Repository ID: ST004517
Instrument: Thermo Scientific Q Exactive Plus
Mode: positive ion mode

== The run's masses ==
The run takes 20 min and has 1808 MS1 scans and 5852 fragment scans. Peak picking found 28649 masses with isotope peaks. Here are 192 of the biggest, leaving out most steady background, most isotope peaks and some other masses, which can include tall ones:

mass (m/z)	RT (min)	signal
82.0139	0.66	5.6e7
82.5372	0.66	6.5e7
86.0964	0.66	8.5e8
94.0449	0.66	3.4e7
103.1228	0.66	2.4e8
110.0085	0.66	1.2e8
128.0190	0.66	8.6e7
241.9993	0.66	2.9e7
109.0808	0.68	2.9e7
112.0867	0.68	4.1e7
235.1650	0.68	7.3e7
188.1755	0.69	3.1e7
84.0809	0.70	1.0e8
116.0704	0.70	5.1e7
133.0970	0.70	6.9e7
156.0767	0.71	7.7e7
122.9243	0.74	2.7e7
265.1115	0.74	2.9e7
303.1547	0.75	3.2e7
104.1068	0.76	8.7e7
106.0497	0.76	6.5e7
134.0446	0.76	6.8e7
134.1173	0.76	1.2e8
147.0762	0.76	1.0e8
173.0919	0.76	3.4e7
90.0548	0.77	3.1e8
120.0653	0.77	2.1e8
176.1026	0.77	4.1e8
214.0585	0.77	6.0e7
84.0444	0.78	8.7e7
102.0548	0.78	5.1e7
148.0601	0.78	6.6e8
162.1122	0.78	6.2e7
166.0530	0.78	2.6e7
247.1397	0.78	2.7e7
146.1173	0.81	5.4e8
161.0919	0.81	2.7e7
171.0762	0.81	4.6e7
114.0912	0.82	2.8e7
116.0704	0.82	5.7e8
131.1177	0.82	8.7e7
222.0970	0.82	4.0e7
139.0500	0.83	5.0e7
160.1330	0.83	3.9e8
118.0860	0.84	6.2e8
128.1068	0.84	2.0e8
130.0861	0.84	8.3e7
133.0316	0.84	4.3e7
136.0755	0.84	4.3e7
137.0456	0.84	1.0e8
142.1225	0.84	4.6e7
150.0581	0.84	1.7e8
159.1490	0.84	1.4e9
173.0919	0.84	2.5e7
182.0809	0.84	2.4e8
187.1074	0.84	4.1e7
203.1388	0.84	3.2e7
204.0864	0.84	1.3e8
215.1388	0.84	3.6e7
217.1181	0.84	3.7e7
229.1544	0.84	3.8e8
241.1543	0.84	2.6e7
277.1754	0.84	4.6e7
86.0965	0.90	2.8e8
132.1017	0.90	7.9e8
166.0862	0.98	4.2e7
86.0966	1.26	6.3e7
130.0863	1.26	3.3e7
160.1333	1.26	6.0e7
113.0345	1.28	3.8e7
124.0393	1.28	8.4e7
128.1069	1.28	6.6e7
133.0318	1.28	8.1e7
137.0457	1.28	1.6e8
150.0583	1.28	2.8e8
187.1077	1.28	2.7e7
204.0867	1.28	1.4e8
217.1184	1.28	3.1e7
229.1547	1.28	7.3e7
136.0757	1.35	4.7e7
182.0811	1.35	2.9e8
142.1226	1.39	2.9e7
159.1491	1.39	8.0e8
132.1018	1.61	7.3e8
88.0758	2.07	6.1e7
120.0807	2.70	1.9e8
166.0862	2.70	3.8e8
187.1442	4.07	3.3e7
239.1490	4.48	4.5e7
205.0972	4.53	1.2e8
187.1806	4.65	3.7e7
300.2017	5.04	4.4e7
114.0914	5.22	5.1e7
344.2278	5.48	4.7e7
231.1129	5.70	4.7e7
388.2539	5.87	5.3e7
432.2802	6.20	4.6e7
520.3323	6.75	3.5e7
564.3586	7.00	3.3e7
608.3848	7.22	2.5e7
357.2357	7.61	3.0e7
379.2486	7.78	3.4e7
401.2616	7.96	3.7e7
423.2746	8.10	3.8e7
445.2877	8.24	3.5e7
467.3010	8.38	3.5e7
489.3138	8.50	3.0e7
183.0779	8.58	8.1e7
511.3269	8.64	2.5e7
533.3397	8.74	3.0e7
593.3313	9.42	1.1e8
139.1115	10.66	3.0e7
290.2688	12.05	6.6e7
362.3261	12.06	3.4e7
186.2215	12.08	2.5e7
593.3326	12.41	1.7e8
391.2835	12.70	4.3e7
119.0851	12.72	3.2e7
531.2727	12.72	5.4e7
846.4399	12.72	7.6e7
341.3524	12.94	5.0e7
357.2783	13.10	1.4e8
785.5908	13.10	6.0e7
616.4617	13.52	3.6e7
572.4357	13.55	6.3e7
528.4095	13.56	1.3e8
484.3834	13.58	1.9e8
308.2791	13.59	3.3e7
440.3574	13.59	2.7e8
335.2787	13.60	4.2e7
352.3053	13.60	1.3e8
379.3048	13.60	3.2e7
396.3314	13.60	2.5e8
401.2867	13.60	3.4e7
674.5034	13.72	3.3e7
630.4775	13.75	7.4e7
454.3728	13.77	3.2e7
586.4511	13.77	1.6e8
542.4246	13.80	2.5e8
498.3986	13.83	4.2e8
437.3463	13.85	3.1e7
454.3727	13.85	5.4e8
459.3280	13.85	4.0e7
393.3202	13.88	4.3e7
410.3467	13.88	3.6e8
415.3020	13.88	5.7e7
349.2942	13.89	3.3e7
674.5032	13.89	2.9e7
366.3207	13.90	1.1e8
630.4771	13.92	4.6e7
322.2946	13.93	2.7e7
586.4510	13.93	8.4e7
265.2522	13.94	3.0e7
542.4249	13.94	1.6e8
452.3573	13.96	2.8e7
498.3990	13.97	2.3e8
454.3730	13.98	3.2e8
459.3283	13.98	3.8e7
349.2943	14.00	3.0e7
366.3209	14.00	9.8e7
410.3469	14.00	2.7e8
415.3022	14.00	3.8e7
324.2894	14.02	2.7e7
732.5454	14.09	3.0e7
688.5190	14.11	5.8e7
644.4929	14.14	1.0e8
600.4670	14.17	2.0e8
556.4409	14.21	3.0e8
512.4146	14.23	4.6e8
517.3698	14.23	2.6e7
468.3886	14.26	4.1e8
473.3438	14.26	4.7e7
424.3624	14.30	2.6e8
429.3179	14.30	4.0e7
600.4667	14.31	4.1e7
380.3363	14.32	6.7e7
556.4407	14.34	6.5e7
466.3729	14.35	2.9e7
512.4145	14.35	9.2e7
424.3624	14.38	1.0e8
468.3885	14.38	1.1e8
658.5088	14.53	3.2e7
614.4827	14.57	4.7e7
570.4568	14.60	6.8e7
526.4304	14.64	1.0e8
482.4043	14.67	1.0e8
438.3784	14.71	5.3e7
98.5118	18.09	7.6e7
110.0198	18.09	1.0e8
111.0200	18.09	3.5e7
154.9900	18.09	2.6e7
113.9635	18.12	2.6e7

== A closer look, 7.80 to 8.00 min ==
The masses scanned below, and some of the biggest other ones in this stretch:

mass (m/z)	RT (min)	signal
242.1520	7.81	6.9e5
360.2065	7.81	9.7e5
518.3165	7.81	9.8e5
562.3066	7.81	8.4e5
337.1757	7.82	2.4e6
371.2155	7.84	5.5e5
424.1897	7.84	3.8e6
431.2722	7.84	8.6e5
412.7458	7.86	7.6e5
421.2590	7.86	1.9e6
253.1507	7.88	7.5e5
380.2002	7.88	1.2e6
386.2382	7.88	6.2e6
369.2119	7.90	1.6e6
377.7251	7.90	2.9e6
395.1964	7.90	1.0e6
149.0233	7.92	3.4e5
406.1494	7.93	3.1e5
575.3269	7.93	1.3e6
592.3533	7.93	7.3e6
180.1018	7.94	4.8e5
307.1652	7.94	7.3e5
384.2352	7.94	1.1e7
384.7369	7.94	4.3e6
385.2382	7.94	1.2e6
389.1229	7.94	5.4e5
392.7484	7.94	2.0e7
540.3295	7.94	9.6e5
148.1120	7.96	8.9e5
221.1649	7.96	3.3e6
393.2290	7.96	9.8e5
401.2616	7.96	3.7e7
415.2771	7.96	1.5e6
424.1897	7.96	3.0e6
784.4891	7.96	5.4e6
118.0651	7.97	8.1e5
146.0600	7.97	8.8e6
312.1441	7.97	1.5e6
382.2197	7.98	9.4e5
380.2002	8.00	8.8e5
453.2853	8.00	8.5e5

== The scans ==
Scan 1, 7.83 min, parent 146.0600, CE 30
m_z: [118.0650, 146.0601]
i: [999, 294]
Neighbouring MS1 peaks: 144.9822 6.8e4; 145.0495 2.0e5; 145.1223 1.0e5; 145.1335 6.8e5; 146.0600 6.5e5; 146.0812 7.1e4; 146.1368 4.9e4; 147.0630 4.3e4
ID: The ion is C9H8NO+. (p = 1.00).
Annotated peaks: 118.0650 C8H8N+; 146.0601 C9H8NO+ precursor

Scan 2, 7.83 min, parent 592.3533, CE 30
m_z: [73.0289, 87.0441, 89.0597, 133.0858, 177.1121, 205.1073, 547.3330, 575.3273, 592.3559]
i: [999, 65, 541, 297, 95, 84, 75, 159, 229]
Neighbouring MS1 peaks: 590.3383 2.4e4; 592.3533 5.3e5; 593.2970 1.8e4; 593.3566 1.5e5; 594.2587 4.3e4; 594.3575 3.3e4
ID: C25H54NO14+; most likely C25H50O14 as [M+NH4]+. No structure assigned. (p = 0.97).
Chance of each structure for C25H50O14 [M+NH4]+: O=COCCOCCOCCOCCOCCOCCOCCOCCOCCOCCOCCOCCO (in silico): 0.19; COC(=O)COCCOCCOCCOCCOCCOCCOCCOCCOCCOCCOCCO: 0.05; O=C(O)CCOCCOCCOCCOCCOCCOCCOCCOCCOCCOCCOCCO: 0.04; something else: 0.72
Annotated peaks: 73.0289 C3H5O2+; 87.0441 C4H7O2+; 89.0597 C4H9O2+; 133.0858 C6H13O3+; 177.1121 C8H17O4+; 205.1073 C9H17O5+; 547.3330 C24H51O13+; 575.3273 C25H51O14+; 592.3559 C25H54NO14+ precursor

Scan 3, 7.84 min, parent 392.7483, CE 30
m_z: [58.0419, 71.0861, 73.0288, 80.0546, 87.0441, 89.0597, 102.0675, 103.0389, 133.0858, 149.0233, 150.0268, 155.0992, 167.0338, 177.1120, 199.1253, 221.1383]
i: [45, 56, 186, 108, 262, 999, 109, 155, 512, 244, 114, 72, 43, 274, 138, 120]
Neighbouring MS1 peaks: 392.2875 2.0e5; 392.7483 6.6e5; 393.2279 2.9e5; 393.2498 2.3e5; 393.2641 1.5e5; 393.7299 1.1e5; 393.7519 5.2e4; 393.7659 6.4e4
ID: By mass alone: 133.0858 C6H13O3+, 103.0389 C4H7O3+, 89.0597 C4H9O2+, 87.0441 C4H7O2+, 73.0288 C3H5O2+, 71.0861 C5H11+. The spectrum may be mixed.

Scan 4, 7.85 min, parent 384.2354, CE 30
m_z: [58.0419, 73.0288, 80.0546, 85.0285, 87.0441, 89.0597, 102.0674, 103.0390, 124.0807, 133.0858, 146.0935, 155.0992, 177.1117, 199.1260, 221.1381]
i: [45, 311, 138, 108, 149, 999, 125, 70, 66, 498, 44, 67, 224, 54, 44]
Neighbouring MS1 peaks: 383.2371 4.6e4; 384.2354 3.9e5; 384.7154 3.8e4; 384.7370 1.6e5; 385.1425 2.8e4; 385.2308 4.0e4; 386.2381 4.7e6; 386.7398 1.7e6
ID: Reads as multiply charged ion. This ion alone may not settle the call. (p = 0.90)

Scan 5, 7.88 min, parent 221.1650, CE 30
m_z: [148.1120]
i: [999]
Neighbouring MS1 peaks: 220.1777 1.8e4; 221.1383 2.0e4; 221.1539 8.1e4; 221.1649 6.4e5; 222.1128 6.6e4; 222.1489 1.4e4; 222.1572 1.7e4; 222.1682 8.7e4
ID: C13H21N2O+; most likely C13H20N2O as [M+H]+. No structure assigned. (p = 0.73).
Annotated peaks: 148.1120 C10H14N+

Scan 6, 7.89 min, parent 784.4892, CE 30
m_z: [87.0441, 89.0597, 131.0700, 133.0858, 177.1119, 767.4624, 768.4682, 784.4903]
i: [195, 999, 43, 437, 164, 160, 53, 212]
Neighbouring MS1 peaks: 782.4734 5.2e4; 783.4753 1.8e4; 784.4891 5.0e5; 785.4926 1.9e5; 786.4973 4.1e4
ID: [M+NH4]+ of C34H70O18, probably HO-PEG17-OH, OCCOCCOCCOCCOCCOCCOCCOCCOCCOCCOCCOCCOCCOCCOCCOCCOCCO. (p = 0.86). Likely class: Organooxygen compounds.
Chance of each structure for C34H70O18 [M+NH4]+: HO-PEG17-OH, OCCOCCOCCOCCOCCOCCOCCOCCOCCOCCOCCOCCOCCOCCOCCOCCOCCO: 0.86; something else: 0.14
Annotated peaks: 87.0441 C4H7O2+; 89.0597 C4H9O2+ (*CCOCCO); 131.0700 C6H11O3+; 133.0858 C6H13O3+ (*CCOCCOCCO); 177.1119 C8H17O4+ (*CCOCCOCCOCCO); 767.4624 C34H71O18+; 784.4903 C34H74NO18+ precursor

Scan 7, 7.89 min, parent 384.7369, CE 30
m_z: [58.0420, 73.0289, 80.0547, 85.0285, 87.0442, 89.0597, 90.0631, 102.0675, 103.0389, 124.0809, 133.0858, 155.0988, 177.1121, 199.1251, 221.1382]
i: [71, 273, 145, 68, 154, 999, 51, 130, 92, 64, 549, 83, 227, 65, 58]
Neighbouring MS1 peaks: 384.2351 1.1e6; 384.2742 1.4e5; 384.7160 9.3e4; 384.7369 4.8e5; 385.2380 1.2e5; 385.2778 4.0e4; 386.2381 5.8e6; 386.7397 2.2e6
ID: By mass alone: 133.0858 C6H13O3+, 103.0389 C4H7O3+, 89.0597 C4H9O2+, 87.0442 C4H7O2+, 85.0285 C4H5O2+, 73.0289 C3H5O2+. The spectrum may be mixed.

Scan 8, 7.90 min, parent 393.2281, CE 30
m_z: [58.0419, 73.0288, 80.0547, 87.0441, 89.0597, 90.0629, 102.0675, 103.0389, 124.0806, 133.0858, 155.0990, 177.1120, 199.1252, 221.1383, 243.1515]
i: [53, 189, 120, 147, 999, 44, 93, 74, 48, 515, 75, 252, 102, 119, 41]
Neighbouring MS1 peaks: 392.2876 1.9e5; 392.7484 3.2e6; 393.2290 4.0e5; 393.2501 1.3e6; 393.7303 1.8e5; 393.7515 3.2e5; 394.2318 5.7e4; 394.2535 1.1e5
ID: By mass alone: 133.0858 C6H13O3+, 103.0389 C4H7O3+, 89.0597 C4H9O2+, 87.0441 C4H7O2+, 73.0288 C3H5O2+. Tentative formulas, best first: C22H33O6+, score 0.20. The spectrum may be mixed.

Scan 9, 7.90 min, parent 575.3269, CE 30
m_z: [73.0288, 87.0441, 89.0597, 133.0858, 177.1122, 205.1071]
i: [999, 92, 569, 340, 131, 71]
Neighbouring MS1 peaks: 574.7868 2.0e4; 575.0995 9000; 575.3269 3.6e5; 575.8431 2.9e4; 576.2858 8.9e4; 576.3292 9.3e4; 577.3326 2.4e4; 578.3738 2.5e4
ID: Comes out with scan 2, and together they fit one molecule, C25H50O14, as [M+NH4]+ there and [M+H]+ here. That would make the ion C25H51O14+.
Annotated peaks: 73.0288 C3H5O2+; 87.0441 C4H7O2+; 89.0597 C4H9O2+; 133.0858 C6H13O3+; 177.1122 C8H17O4+; 205.1071 C9H17O5+

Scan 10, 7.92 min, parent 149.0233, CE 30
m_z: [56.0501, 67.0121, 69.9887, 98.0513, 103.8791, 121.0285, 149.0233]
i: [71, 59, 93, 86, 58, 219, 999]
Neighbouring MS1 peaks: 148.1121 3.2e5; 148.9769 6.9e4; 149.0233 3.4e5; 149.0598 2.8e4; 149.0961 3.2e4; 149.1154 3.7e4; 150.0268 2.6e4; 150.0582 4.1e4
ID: Best ion formula, uncertain: C8H5O3+.

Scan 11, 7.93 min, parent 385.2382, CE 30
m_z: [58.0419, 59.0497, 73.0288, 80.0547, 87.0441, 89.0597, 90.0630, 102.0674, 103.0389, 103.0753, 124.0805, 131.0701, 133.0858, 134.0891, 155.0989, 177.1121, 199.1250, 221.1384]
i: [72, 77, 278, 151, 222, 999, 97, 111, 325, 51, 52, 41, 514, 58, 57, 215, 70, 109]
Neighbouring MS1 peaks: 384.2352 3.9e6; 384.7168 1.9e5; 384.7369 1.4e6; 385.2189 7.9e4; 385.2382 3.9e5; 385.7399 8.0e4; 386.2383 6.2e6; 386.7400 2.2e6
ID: By mass alone: 133.0858 C6H13O3+, 103.0753 C5H11O2+, 103.0389 C4H7O3+, 89.0597 C4H9O2+, 87.0441 C4H7O2+, 73.0288 C3H5O2+, 59.0497 C3H7O+. The spectrum may be mixed.

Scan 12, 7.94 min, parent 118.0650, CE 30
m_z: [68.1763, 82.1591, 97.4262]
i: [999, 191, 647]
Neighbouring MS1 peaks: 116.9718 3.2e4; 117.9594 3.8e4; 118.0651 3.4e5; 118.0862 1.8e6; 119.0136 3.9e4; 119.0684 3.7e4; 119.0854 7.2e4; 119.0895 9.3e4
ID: Best ion formula, uncertain: C8H8N+. May be an in-source fragment. Much of the strong signal is not assigned to this ion. The spectrum may be mixed.

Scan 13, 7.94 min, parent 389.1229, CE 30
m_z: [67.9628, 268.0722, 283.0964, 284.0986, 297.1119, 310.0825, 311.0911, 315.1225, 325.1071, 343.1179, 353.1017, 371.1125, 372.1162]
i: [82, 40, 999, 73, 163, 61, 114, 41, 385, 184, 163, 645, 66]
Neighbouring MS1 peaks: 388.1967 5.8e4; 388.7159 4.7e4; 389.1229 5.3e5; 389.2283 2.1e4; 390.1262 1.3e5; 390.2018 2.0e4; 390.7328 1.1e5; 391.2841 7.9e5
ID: C20H21O8+; most likely C20H20O8 as [M+H]+. No structure assigned. (p = 0.82).
Annotated peaks: 283.0964 C17H15O4+; 297.1119 C18H17O4+; 311.0911 C18H15O5+; 315.1225 C18H19O5+; 325.1071 C19H17O5+; 343.1179 C19H19O6+; 353.1017 C20H17O6+; 371.1125 C20H19O7+

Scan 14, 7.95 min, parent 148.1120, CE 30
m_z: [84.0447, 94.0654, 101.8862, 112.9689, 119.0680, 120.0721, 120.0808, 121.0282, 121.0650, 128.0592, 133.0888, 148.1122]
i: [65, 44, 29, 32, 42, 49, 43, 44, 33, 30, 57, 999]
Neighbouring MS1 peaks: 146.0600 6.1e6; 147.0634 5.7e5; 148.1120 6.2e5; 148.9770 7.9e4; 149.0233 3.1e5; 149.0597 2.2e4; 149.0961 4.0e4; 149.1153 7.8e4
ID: Comes out with scan 5, which has this ion among its fragments, so it may be a piece formed before the scan. Without that clue: C10H14N+; most likely C10H13N as [M+H]+. No structure assigned.

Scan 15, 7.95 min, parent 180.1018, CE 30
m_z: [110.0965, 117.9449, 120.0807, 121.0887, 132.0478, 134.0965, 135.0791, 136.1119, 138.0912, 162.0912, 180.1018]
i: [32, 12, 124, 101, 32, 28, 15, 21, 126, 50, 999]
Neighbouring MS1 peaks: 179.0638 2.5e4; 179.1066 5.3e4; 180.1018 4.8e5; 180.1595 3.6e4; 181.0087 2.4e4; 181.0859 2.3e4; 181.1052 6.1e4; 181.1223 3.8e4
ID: The ion is C10H14NO2+. (p = 0.99).
Annotated peaks: 110.0965 C7H12N+; 120.0807 C8H10N+; 121.0887 C8H11N+•; 134.0965 C9H12N+; 136.1119 C9H14N+; 138.0912 C8H12NO+; 162.0912 C10H12NO+; 180.1018 C10H14NO2+ precursor

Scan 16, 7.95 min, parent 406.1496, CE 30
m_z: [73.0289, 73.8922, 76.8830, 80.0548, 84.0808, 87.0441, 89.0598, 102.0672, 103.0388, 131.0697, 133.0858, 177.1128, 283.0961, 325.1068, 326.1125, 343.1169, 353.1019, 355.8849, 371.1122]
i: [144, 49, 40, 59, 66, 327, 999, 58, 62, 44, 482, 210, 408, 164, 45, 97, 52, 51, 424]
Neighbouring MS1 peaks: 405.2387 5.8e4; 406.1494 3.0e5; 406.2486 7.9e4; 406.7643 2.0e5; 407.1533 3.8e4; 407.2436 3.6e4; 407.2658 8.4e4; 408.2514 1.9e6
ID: Appears at about the same time as scan 13, and together they fit one molecule, C20H20O8, as [M+H]+ there and [M+NH4]+ here. That would make the ion C20H24NO8+.
Annotated peaks: 73.0289 C3H5O2+; 87.0441 C4H7O2+; 89.0598 C4H9O2+; 103.0388 C4H7O3+; 131.0697 C6H11O3+; 133.0858 C6H13O3+; 177.1128 C8H17O4+; 283.0961 C17H15O4+; 325.1068 C19H17O5+; 343.1169 C19H19O6+; 353.1019 C20H17O6+; 371.1122 C20H19O7+

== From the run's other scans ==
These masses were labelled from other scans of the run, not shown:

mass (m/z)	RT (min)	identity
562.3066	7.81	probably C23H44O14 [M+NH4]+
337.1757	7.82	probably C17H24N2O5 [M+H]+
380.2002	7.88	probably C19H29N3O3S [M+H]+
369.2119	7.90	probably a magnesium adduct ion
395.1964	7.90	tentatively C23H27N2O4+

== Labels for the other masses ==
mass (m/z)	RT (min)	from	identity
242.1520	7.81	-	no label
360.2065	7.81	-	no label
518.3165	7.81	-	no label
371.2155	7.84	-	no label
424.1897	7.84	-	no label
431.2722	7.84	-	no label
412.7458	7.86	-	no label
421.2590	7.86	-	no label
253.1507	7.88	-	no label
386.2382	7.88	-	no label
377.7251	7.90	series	probably an ethoxylated polymer, one of a series with steps of C2H4O
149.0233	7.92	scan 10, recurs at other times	tentatively C8H5O3+ (perhaps background, or a peak's tail)
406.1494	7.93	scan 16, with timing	probably [M+NH4]+ of the molecule that gives 389.1229 (C20H20O8)
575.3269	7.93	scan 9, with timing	probably [M+H]+ of the molecule that gives 592.3533 (C25H50O14), in a PEG-type series, so probably a contaminant
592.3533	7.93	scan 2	probably C25H50O14 [M+NH4]+, in a PEG-type series, so probably a contaminant
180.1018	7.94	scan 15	C10H14NO2+
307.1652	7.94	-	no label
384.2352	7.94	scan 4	probably a multiply charged ion, in a PEG-type series, so probably a contaminant
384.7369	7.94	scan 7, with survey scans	probably an isotope peak of 384.2352
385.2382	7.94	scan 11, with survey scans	probably an isotope peak of 384.2352
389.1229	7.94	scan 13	probably C20H20O8 [M+H]+
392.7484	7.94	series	probably an ethoxylated polymer, one of a series with steps of C2H4O
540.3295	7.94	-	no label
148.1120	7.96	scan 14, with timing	C10H14N+, probably an in-source fragment of the molecule that gives 221.1649 (C13H20N2O)
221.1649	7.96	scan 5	probably C13H20N2O [M+H]+
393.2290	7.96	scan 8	no label
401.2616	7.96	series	probably an ethoxylated polymer, one of a series with steps of C2H4O
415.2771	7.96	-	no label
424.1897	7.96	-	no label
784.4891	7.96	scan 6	likely HO-PEG17-OH, C34H70O18 [M+NH4]+, usually a lab contaminant
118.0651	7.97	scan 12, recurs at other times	tentatively C8H8N+ (the spectrum may be mixed) (perhaps background, or a peak's tail)
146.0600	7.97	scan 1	C9H8NO+
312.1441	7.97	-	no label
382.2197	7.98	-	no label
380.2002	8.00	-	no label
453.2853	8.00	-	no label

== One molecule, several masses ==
- At 7.93 min, 2 masses probably come from one molecule, C25H50O14, in a PEG-type series, so probably a contaminant: 592.3533 [M+NH4]+ and 575.3269 [M+H]+.
- At 7.94 min, 2 masses probably come from one molecule, C20H20O8: 389.1229 [M+H]+ and 406.1494 [M+NH4]+.
- At 7.96 min, 2 masses probably come from one molecule, C13H20N2O: 221.1649 [M+H]+ and 148.1120 fragment.